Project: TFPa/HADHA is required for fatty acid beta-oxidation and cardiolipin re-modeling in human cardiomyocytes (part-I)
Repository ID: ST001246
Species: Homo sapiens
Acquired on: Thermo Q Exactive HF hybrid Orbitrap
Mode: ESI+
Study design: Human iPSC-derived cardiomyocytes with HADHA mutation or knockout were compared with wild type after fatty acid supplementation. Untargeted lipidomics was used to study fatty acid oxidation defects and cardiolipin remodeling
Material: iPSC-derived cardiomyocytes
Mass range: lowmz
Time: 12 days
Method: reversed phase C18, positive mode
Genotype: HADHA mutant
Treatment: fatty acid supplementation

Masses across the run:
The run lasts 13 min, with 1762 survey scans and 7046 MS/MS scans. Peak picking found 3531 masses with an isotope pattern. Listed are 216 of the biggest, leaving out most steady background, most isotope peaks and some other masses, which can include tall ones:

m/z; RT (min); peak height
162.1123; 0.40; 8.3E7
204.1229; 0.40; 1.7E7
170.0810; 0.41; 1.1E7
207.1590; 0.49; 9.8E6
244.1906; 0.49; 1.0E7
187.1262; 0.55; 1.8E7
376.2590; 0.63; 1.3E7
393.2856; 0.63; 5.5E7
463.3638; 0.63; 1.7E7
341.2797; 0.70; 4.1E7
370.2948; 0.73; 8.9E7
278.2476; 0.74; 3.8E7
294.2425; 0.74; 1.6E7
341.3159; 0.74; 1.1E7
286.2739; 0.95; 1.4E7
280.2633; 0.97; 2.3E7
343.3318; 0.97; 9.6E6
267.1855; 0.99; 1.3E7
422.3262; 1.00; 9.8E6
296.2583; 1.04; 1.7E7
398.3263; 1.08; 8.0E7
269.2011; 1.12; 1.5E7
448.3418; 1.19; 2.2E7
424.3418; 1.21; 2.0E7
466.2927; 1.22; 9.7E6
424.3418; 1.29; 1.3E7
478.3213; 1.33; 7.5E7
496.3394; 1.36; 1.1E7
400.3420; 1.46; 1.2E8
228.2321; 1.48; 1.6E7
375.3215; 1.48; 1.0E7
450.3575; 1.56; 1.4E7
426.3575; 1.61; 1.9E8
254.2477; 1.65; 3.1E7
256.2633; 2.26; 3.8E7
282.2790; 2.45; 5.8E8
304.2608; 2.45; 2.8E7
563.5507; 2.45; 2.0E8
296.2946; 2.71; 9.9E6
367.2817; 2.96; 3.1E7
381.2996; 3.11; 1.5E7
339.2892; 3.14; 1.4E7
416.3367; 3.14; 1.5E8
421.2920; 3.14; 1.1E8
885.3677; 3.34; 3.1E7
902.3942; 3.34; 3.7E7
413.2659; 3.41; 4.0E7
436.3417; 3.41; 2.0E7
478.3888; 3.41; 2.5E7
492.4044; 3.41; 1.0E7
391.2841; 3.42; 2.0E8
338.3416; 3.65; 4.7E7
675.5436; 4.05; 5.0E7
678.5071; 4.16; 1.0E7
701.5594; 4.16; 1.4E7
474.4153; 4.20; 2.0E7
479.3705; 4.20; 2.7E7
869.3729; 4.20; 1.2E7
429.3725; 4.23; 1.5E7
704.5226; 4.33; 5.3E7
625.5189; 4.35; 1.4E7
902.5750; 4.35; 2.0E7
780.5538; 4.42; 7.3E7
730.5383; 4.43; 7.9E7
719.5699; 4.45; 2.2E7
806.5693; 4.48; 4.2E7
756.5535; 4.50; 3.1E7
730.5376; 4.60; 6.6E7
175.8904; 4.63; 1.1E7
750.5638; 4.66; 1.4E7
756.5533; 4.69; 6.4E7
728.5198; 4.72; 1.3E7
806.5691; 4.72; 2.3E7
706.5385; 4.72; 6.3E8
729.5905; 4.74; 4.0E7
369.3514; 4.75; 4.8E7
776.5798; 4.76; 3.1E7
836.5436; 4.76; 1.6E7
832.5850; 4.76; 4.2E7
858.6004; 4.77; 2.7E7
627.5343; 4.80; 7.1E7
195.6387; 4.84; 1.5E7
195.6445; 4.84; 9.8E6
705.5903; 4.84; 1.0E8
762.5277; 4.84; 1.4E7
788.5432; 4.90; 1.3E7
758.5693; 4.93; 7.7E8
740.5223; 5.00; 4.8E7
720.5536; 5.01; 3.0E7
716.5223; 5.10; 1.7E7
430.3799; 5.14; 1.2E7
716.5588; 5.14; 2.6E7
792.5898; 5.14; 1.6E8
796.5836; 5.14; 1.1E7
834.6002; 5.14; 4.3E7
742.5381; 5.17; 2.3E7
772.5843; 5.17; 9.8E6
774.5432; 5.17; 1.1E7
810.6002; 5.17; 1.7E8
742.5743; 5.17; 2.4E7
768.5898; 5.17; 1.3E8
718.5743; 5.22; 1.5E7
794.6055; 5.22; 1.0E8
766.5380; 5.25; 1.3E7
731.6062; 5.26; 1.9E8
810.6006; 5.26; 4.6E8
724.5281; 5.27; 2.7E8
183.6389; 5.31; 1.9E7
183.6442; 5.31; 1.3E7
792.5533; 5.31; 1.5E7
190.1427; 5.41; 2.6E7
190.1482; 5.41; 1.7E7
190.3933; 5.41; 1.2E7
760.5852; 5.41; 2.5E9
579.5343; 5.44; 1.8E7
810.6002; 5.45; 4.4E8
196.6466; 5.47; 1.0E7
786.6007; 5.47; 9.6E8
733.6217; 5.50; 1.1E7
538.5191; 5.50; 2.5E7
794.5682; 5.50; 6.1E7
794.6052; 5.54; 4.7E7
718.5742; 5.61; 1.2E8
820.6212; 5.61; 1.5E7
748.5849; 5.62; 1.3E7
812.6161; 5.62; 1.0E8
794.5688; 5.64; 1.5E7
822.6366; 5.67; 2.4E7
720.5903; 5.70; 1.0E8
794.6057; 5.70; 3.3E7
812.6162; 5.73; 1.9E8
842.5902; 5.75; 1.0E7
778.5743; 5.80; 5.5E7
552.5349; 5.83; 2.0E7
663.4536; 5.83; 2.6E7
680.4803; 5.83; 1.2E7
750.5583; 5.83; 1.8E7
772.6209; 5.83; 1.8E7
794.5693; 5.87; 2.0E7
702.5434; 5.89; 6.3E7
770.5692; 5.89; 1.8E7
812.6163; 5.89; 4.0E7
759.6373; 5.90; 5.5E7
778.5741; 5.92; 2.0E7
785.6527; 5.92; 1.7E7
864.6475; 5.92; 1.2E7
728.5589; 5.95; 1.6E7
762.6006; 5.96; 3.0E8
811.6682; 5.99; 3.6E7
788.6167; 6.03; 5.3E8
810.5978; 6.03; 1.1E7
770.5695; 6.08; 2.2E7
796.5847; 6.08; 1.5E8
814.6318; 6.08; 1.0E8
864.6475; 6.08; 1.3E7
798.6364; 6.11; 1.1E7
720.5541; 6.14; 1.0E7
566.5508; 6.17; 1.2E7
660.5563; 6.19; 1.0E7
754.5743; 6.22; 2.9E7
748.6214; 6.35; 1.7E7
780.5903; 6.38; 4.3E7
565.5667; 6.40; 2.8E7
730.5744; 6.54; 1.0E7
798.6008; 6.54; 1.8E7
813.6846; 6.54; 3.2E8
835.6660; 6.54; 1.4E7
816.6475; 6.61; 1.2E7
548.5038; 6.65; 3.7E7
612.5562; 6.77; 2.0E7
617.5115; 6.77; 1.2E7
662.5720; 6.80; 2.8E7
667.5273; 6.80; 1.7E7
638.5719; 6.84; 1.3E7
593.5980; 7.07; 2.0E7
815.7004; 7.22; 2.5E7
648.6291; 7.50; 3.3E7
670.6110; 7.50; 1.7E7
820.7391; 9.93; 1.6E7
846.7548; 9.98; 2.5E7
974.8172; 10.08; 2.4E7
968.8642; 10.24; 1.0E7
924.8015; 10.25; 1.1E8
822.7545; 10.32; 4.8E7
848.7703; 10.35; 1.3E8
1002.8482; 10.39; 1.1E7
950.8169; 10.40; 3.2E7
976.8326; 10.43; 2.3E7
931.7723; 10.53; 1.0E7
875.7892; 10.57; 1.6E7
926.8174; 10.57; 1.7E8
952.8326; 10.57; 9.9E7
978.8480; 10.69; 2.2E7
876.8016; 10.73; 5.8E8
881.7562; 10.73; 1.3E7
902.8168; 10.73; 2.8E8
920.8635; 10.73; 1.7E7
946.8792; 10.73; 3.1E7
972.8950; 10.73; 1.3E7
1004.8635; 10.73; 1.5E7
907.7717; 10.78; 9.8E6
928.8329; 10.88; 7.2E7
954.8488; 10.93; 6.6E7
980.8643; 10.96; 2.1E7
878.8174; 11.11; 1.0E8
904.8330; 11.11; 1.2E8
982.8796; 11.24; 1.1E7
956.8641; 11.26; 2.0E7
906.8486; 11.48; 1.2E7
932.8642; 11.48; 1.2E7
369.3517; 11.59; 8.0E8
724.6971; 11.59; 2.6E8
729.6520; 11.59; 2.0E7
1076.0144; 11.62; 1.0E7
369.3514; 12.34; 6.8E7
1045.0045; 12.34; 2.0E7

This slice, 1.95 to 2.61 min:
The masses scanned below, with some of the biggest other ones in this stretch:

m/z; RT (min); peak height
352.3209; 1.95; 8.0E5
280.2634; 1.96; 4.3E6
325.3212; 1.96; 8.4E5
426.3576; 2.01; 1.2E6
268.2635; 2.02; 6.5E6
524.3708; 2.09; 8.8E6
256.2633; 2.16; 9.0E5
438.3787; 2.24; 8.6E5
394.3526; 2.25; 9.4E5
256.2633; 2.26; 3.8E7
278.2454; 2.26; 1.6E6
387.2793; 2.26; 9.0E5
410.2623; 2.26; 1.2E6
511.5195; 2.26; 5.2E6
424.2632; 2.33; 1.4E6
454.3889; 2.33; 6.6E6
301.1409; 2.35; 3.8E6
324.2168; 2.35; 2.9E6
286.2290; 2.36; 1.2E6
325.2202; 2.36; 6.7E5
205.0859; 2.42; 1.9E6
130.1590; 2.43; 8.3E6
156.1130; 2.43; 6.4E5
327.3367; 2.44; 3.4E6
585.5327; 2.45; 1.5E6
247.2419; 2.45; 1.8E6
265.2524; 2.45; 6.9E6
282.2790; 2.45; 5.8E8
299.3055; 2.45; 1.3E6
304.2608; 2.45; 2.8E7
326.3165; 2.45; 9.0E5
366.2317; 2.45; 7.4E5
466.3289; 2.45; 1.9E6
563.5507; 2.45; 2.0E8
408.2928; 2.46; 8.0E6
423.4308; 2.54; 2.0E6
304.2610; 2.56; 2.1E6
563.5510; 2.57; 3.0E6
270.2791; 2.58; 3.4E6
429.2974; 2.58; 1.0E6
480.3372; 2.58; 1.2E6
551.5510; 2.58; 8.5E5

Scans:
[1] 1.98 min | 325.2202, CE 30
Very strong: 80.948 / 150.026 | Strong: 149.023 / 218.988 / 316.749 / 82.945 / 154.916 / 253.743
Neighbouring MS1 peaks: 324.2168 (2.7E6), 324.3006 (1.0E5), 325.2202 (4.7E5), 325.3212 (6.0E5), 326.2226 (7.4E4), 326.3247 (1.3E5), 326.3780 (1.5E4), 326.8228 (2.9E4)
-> The ion is C18H30NO4+. What was isolated is the M+1 isotope of that ion. The spectrum may be mixed.

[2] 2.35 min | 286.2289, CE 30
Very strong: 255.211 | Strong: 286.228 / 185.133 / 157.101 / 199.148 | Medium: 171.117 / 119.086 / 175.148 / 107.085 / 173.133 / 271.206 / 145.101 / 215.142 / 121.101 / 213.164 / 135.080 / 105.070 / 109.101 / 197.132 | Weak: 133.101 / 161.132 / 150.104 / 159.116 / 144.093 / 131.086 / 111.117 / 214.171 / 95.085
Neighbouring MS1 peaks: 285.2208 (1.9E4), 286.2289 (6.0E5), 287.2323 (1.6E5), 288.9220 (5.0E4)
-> Fragments with one fitting formula: 173.133 C13H17+, 171.117 C13H15+, 157.101 C12H13+, 145.101 C11H13+, 121.101 C9H13+, 119.086 C9H11+, 109.101 C8H13+, 107.085 C8H11+, 105.070 C8H9+.

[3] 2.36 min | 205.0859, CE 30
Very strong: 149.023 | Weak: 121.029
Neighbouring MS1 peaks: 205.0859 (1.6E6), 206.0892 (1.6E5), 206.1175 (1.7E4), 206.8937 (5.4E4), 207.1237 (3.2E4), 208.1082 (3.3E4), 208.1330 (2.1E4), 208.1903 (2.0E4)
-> The ion is C12H13O3+. Estimated probability 0.99.
Peak formulas, by exact mass:
- m/z 149.023 C8H5O3+ (C4H8 lost)

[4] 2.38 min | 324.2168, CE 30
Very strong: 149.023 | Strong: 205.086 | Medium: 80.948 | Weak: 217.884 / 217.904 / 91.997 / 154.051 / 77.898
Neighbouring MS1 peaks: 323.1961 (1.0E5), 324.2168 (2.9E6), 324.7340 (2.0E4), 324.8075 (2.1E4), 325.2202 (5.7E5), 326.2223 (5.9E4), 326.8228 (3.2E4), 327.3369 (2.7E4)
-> Likely formula C18H26O4 ([M+NH4]+, ion C18H30NO4+). Estimated probability 0.97. Likely class: Benzene and substituted derivatives.
Chance of each structure for C18H26O4 [M+NH4]+:
- 1-O-butyl 2-O-hexyl benzene-1,2-dicarboxylate, CCCCCCOC(=O)c1ccccc1C(=O)OCCCC 0.12
- none of these 0.88
Peak formulas, by exact mass:
- m/z 149.023 C8H5O3+

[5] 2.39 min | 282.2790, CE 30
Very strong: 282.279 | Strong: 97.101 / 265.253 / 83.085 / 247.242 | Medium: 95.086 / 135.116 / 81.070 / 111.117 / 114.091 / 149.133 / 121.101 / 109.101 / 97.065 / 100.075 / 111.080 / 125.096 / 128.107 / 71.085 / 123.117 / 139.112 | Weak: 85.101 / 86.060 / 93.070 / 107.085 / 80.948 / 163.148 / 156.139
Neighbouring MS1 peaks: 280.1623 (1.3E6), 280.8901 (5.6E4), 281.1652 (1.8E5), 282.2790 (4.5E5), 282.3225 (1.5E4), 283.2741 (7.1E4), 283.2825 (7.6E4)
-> The ion is C18H36NO+. Estimated probability 1.00.
Peak formulas, by exact mass:
- m/z 71.085 C5H11+
- m/z 81.070 C6H9+
- m/z 83.085 C6H11+ (C12H25NO lost)
- m/z 85.101 C6H13+ (C12H23NO lost)
- m/z 86.060 C4H8NO+ (C14H28 lost)
- m/z 93.070 C7H9+
- m/z 95.086 C7H11+ (C11H25NO lost)
- m/z 97.065 C6H9O+ (C12H27N lost)
- m/z 97.101 C7H13+ (C11H23NO lost)
- m/z 100.075 C5H10NO+ (C13H26 lost)
- m/z 107.085 C8H11+
- m/z 109.101 C8H13+ (C10H23NO lost)
- m/z 111.080 C7H11O+ (C11H25N lost)
- m/z 111.117 C8H15+ (C10H21NO lost)
- m/z 114.091 C6H12NO+ (C12H24 lost)
- m/z 121.101 C9H13+
- m/z 123.117 C9H15+ (C9H21NO lost)
- m/z 125.096 C8H13O+ (C10H23N lost)
- m/z 128.107 C7H14NO+ (C11H22 lost)
- m/z 135.116 C10H15+
- m/z 139.112 C9H15O+ (C9H21N lost)
- m/z 149.133 C11H17+
- m/z 156.139 C9H18NO+ (C9H18 lost)
- m/z 247.242 C18H31+ (H2O + NH3 lost)
- m/z 265.253 C18H33O+ (NH3 lost)
- m/z 282.279 precursor

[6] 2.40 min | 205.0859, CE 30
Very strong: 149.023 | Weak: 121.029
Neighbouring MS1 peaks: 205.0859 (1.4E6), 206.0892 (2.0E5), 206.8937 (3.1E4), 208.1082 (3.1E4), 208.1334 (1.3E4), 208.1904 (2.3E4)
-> The ion is C12H13O3+. Estimated probability 0.99.
Peak formulas, by exact mass:
- m/z 149.023 C8H5O3+ (C4H8 lost)

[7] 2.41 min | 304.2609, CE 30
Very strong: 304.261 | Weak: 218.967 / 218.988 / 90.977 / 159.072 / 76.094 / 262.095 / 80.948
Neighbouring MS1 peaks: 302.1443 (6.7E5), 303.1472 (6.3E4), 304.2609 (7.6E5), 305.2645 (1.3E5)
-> Appears at about the same time as scan 5, and the two masses fit one molecule, C18H35NO, as [M+H]+ there and [M+Na]+ here. That would make the ion C18H35NNaO+.

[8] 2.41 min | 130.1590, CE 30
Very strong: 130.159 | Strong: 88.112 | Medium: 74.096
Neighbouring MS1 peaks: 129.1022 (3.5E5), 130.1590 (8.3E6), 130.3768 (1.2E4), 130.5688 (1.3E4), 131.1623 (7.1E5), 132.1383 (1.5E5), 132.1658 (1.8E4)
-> The ion is C8H20N+. Estimated probability 1.00. Likely class: Organonitrogen compounds.
Peak formulas, by exact mass:
- m/z 74.096 C4H12N+ (C4H8 lost)
- m/z 88.112 C5H14N+ (C3H6 lost)
- m/z 130.159 precursor

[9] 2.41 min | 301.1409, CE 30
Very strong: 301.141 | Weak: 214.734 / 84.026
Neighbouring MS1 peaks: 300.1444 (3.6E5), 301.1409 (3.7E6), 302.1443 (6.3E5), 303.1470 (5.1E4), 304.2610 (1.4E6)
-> The ion is C16H22NaO4+. Another ion of the same compound would help confirm this.

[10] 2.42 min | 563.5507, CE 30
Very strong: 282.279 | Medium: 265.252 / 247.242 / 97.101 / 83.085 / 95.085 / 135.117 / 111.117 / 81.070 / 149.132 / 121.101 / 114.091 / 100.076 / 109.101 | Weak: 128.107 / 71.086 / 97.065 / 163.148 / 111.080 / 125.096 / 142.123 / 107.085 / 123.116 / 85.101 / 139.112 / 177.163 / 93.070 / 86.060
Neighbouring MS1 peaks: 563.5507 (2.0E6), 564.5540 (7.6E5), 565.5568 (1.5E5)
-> Elutes with scan 5, and the two masses fit one molecule, C18H35NO, as [M+H]+ there and [2M+H]+ here. That would make the ion C36H71N2O2+.
Peak formulas, by exact mass:
- m/z 71.086 C5H11+
- m/z 81.070 C6H9+
- m/z 83.085 C6H11+
- m/z 95.085 C7H11+
- m/z 97.065 C6H9O+
- m/z 97.101 C7H13+
- m/z 100.076 C5H10NO+
- m/z 109.101 C8H13+
- m/z 111.117 C8H15+
- m/z 114.091 C6H12NO+
- m/z 121.101 C9H13+
- m/z 128.107 C7H14NO+
- m/z 135.117 C10H15+
- m/z 149.132 C11H17+
- m/z 247.242 C18H31+
- m/z 265.252 C18H33O+
- m/z 282.279 C18H36NO+

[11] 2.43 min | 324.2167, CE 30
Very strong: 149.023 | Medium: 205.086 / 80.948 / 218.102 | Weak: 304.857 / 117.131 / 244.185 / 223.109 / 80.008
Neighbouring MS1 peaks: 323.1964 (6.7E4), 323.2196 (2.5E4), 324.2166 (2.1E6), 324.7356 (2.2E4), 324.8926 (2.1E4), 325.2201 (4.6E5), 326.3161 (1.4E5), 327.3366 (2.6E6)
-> Likely formula C18H26O4 ([M+NH4]+, ion C18H30NO4+). Estimated probability 0.90. Likely class: Benzene and substituted derivatives. A better scan would help confirm this.
Peak formulas, by exact mass:
- m/z 149.023 C8H5O3+

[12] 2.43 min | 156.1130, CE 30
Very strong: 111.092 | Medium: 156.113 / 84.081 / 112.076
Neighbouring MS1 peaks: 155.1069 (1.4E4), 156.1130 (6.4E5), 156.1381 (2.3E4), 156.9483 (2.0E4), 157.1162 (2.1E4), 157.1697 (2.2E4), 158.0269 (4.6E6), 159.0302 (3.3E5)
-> Likely formula C7H13N3O ([M+H]+, ion C7H14N3O+). Estimated probability 0.71. Likely class: Carboxylic acids and derivatives.
Peak formulas, by exact mass:
- m/z 84.081 C5H10N+ (C2H4N2O lost)
- m/z 111.092 C6H11N2+ (CH3NO lost)
- m/z 112.076 C6H10NO+ (CH4N2 lost)
- m/z 156.113 precursor

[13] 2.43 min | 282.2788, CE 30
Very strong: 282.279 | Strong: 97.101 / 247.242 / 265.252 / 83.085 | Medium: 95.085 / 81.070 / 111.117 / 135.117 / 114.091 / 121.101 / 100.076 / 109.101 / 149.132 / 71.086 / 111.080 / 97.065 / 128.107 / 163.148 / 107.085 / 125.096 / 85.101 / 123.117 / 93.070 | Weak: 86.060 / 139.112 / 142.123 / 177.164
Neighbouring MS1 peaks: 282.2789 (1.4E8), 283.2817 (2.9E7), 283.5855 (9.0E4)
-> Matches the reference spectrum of FA 18:1 amide: C18H35NO, ion [M+H]+. Compound class: fatty acid amide.
Peak formulas, by exact mass:
- m/z 81.070 C6H9+
- m/z 83.085 C6H11+ (C12H25NO lost)
- m/z 85.101 C6H13+ (C12H23NO lost)
- m/z 86.060 C4H8NO+ (C14H28 lost)
- m/z 93.070 C7H9+
- m/z 95.085 C7H11+ (C11H25NO lost)
- m/z 97.065 C6H9O+ (C12H27N lost)
- m/z 97.101 C7H13+ (C11H23NO lost)
- m/z 100.076 C5H10NO+ (C13H26 lost)
- m/z 107.085 C8H11+
- m/z 109.101 C8H13+ (C10H23NO lost)
- m/z 111.080 C7H11O+ (C11H25N lost)
- m/z 111.117 C8H15+ (C10H21NO lost)
- m/z 114.091 C6H12NO+ (C12H24 lost)
- m/z 121.101 C9H13+
- m/z 123.117 C9H15+ (C9H21NO lost)
- m/z 125.096 C8H13O+ (C10H23N lost)
- m/z 128.107 C7H14NO+ (C11H22 lost)
- m/z 135.117 C10H15+
- m/z 139.112 C9H15O+ (C9H21N lost)
- m/z 142.123 C8H16NO+ (C10H20 lost)
- m/z 149.132 C11H17+
- m/z 247.242 C18H31+ (H2O + NH3 lost)
- m/z 265.252 C18H33O+ (NH3 lost)
- m/z 282.279 precursor

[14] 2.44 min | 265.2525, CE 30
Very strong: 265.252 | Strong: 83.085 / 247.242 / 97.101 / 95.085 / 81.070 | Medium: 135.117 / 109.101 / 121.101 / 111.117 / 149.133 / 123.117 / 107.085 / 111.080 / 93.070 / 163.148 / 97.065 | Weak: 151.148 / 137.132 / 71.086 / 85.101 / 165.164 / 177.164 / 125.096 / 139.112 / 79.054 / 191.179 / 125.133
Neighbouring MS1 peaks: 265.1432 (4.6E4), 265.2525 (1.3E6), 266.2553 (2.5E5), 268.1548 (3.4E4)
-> Elutes with scan 13, and together they fit one molecule, C18H35NO, as [M+H]+ there and [M+H-NH3]+ here. The ion is then C18H33O+.
Peak formulas, by exact mass:
- m/z 71.086 C5H11+ (C13H22O lost)
- m/z 79.054 C6H7+ (C12H26O lost)
- m/z 81.070 C6H9+ (C12H24O lost)
- m/z 83.085 C6H11+ (C12H22O lost)
- m/z 85.101 C6H13+ (C12H20O lost)
- m/z 93.070 C7H9+ (C11H24O lost)
- m/z 95.085 C7H11+ (C11H22O lost)
- m/z 97.065 C6H9O+ (C12H24 lost)
- m/z 97.101 C7H13+ (C11H20O lost)
- m/z 107.085 C8H11+ (C10H22O lost)
- m/z 109.101 C8H13+ (C10H20O lost)
- m/z 111.080 C7H11O+ (C11H22 lost)
- m/z 111.117 C8H15+ (C10H18O lost)
- m/z 121.101 C9H13+ (C9H20O lost)
- m/z 123.117 C9H15+ (C9H18O lost)
- m/z 125.096 C8H13O+ (C10H20 lost)
- m/z 125.133 C9H17+ (C9H16O lost)
- m/z 135.117 C10H15+ (C8H18O lost)
- m/z 137.132 C10H17+ (C8H16O lost)
- m/z 139.112 C9H15O+ (C9H18 lost)
- m/z 149.133 C11H17+ (C7H16O lost)
- m/z 151.148 C11H19+ (C7H14O lost)
- m/z 163.148 C12H19+ (C6H14O lost)
- m/z 165.164 C12H21+ (C6H12O lost)
- m/z 177.164 C13H21+ (C5H12O lost)
- m/z 191.179 C14H23+ (C4H10O lost)
- m/z 247.242 C18H31+ (H2O lost)
- m/z 265.252 precursor

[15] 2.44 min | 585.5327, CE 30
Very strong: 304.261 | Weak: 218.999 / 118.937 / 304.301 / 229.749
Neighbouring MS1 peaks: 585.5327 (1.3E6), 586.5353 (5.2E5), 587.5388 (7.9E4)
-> Comes out with scan 13, and together they fit one molecule, C18H35NO, as [M+H]+ there and [2M+Na]+ here. That would make the ion C36H70N2NaO2+.
Peak formulas, by exact mass:
- m/z 304.261 C18H35NNaO+

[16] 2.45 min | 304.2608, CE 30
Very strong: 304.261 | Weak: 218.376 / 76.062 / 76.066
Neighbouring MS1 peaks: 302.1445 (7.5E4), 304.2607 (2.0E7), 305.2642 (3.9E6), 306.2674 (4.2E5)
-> Elutes with scan 13, and together they fit one molecule, C18H35NO, as [M+H]+ there and [M+Na]+ here. The ion is then C18H35NNaO+.

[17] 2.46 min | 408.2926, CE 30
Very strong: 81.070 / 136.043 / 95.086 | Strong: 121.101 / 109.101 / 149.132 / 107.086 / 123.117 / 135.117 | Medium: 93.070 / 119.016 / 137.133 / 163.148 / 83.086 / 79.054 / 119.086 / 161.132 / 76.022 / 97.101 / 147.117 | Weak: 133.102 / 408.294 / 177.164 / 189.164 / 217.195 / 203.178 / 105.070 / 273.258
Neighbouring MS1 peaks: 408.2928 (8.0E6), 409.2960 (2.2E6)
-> Likely formula C24H41NO2S ([M+H]+, ion C24H42NO2S+). Estimated probability 0.97. Likely class: Prenol lipids.
Chance of each structure for C24H41NO2S [M+H]+:
- COC(=O)C(N)CSCC=C(C)CCC=C(C)CCC=C(C)CCC=C(C)C 0.37
- COC(=O)C(CS)NCC=C(C)CCC=C(C)CCC=C(C)CCC=C(C)C 0.04
- COC(=O)C(N)CSC(C=C(C)CCC=C(C)C)CC=C(C)CCC=C(C)C 0.03
- none of these 0.56
Peak formulas, by exact mass:
- m/z 76.022 C2H6NS+
- m/z 79.054 C6H7+
- m/z 81.070 C6H9+
- m/z 83.086 C6H11+
- m/z 93.070 C7H9+
- m/z 95.086 C7H11+
- m/z 97.101 C7H13+
- m/z 105.070 C8H9+
- m/z 107.086 C8H11+
- m/z 109.101 C8H13+
- m/z 119.016 C4H7O2S+
- m/z 119.086 C9H11+
- m/z 121.101 C9H13+
- m/z 123.117 C9H15+
- m/z 133.102 C10H13+
- m/z 135.117 C10H15+
- m/z 136.043 C4H10NO2S+
- m/z 137.133 C10H17+
- m/z 147.117 C11H15+
- m/z 149.132 C11H17+
- m/z 161.132 C12H17+
- m/z 163.148 C12H19+
- m/z 177.164 C13H21+
- m/z 189.164 C14H21+
- m/z 217.195 C16H25+ (C8H17NO2S lost)
- m/z 273.258 C20H33+ (C4H9NO2S lost)
- m/z 408.294 precursor

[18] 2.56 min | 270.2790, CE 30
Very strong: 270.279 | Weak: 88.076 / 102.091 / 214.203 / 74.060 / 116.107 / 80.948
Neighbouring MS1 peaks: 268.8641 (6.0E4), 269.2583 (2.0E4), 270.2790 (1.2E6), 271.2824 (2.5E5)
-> Likely formula C17H35NO ([M+H]+, ion C17H36NO+). Estimated probability 0.96. Likely class: Fatty Acyls.
Peak formulas, by exact mass:
- m/z 74.060 C3H8NO+ (C14H28 lost)
- m/z 88.076 C4H10NO+ (C13H26 lost)
- m/z 102.091 C5H12NO+ (C12H24 lost)
- m/z 116.107 C6H14NO+ (C11H22 lost)
- m/z 270.279 precursor

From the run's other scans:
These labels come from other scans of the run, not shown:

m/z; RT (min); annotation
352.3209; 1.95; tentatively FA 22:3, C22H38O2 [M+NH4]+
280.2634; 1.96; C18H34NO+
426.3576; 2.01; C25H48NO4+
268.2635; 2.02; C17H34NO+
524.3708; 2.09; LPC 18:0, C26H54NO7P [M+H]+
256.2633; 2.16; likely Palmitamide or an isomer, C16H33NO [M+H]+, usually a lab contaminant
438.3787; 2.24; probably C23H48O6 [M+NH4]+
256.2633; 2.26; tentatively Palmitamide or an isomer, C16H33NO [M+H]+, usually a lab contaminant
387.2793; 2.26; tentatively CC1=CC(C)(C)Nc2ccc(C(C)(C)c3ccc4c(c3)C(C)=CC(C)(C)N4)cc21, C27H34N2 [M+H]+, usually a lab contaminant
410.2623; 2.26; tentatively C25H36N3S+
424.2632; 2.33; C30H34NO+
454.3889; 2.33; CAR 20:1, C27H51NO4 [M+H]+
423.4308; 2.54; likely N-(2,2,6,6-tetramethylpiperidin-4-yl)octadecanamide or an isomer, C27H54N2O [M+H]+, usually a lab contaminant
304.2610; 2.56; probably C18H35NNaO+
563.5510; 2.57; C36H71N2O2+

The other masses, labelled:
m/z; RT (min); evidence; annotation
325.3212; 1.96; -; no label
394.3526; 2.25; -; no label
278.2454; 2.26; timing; probably [M+Na]+ of the molecule that gives 256.2633 (tentatively Palmitamide or an isomer), usually a lab contaminant
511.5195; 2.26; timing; probably [2M+H]+ of the molecule that gives 256.2633 (tentatively Palmitamide or an isomer), usually a lab contaminant
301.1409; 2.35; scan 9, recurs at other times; probably C16H22NaO4+ (perhaps background, or a peak's tail)
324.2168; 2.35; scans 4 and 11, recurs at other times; probably C18H26O4 [M+NH4]+ (perhaps background, or a peak's tail)
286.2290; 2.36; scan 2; no label
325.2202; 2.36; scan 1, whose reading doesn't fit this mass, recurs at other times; no label (perhaps background, or a peak's tail)
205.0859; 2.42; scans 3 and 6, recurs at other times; C12H13O3+ (perhaps background, or a peak's tail)
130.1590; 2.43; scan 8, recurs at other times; C8H20N+ (perhaps background, or a peak's tail)
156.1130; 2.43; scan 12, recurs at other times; probably C7H13N3O [M+H]+ (perhaps background, or a peak's tail)
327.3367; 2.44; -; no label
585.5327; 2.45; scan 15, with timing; probably [2M+Na]+ of the molecule that gives 282.2790 (putatively FA 18:1 amide), usually a lab contaminant
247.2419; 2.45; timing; probably an in-source fragment of the molecule that gives 282.2790 (putatively FA 18:1 amide), usually a lab contaminant
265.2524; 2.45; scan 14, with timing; probably [M+H-NH3]+ of the molecule that gives 282.2790 (putatively FA 18:1 amide), usually a lab contaminant
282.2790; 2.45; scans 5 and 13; putatively FA 18:1 amide, C18H35NO [M+H]+, usually a lab contaminant
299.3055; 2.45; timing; probably [M+NH4]+ of the molecule that gives 282.2790 (putatively FA 18:1 amide), usually a lab contaminant
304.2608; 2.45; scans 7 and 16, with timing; probably [M+Na]+ of the molecule that gives 282.2790 (putatively FA 18:1 amide), usually a lab contaminant
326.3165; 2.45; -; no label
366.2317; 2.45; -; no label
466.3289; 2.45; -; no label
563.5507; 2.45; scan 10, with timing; probably [2M+H]+ of the molecule that gives 282.2790 (putatively FA 18:1 amide), usually a lab contaminant
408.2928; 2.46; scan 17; probably C24H41NO2S [M+H]+
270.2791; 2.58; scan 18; probably C17H35NO [M+H]+
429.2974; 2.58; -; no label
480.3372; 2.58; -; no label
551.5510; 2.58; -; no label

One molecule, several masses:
- At 2.26 min, 3 masses probably come from one molecule, tentatively Palmitamide or an isomer (C16H33NO), usually a lab contaminant: 256.2633 [M+H]+, 278.2454 [M+Na]+ and 511.5195 [2M+H]+.
- At 2.45 min, 7 masses probably come from one molecule, putatively FA 18:1 amide (C18H35NO), usually a lab contaminant: 282.2790 [M+H]+, 304.2608 [M+Na]+, 299.3055 [M+NH4]+, 563.5507 [2M+H]+, 585.5327 [2M+Na]+, 265.2524 [M+H-NH3]+ and 247.2419 fragment.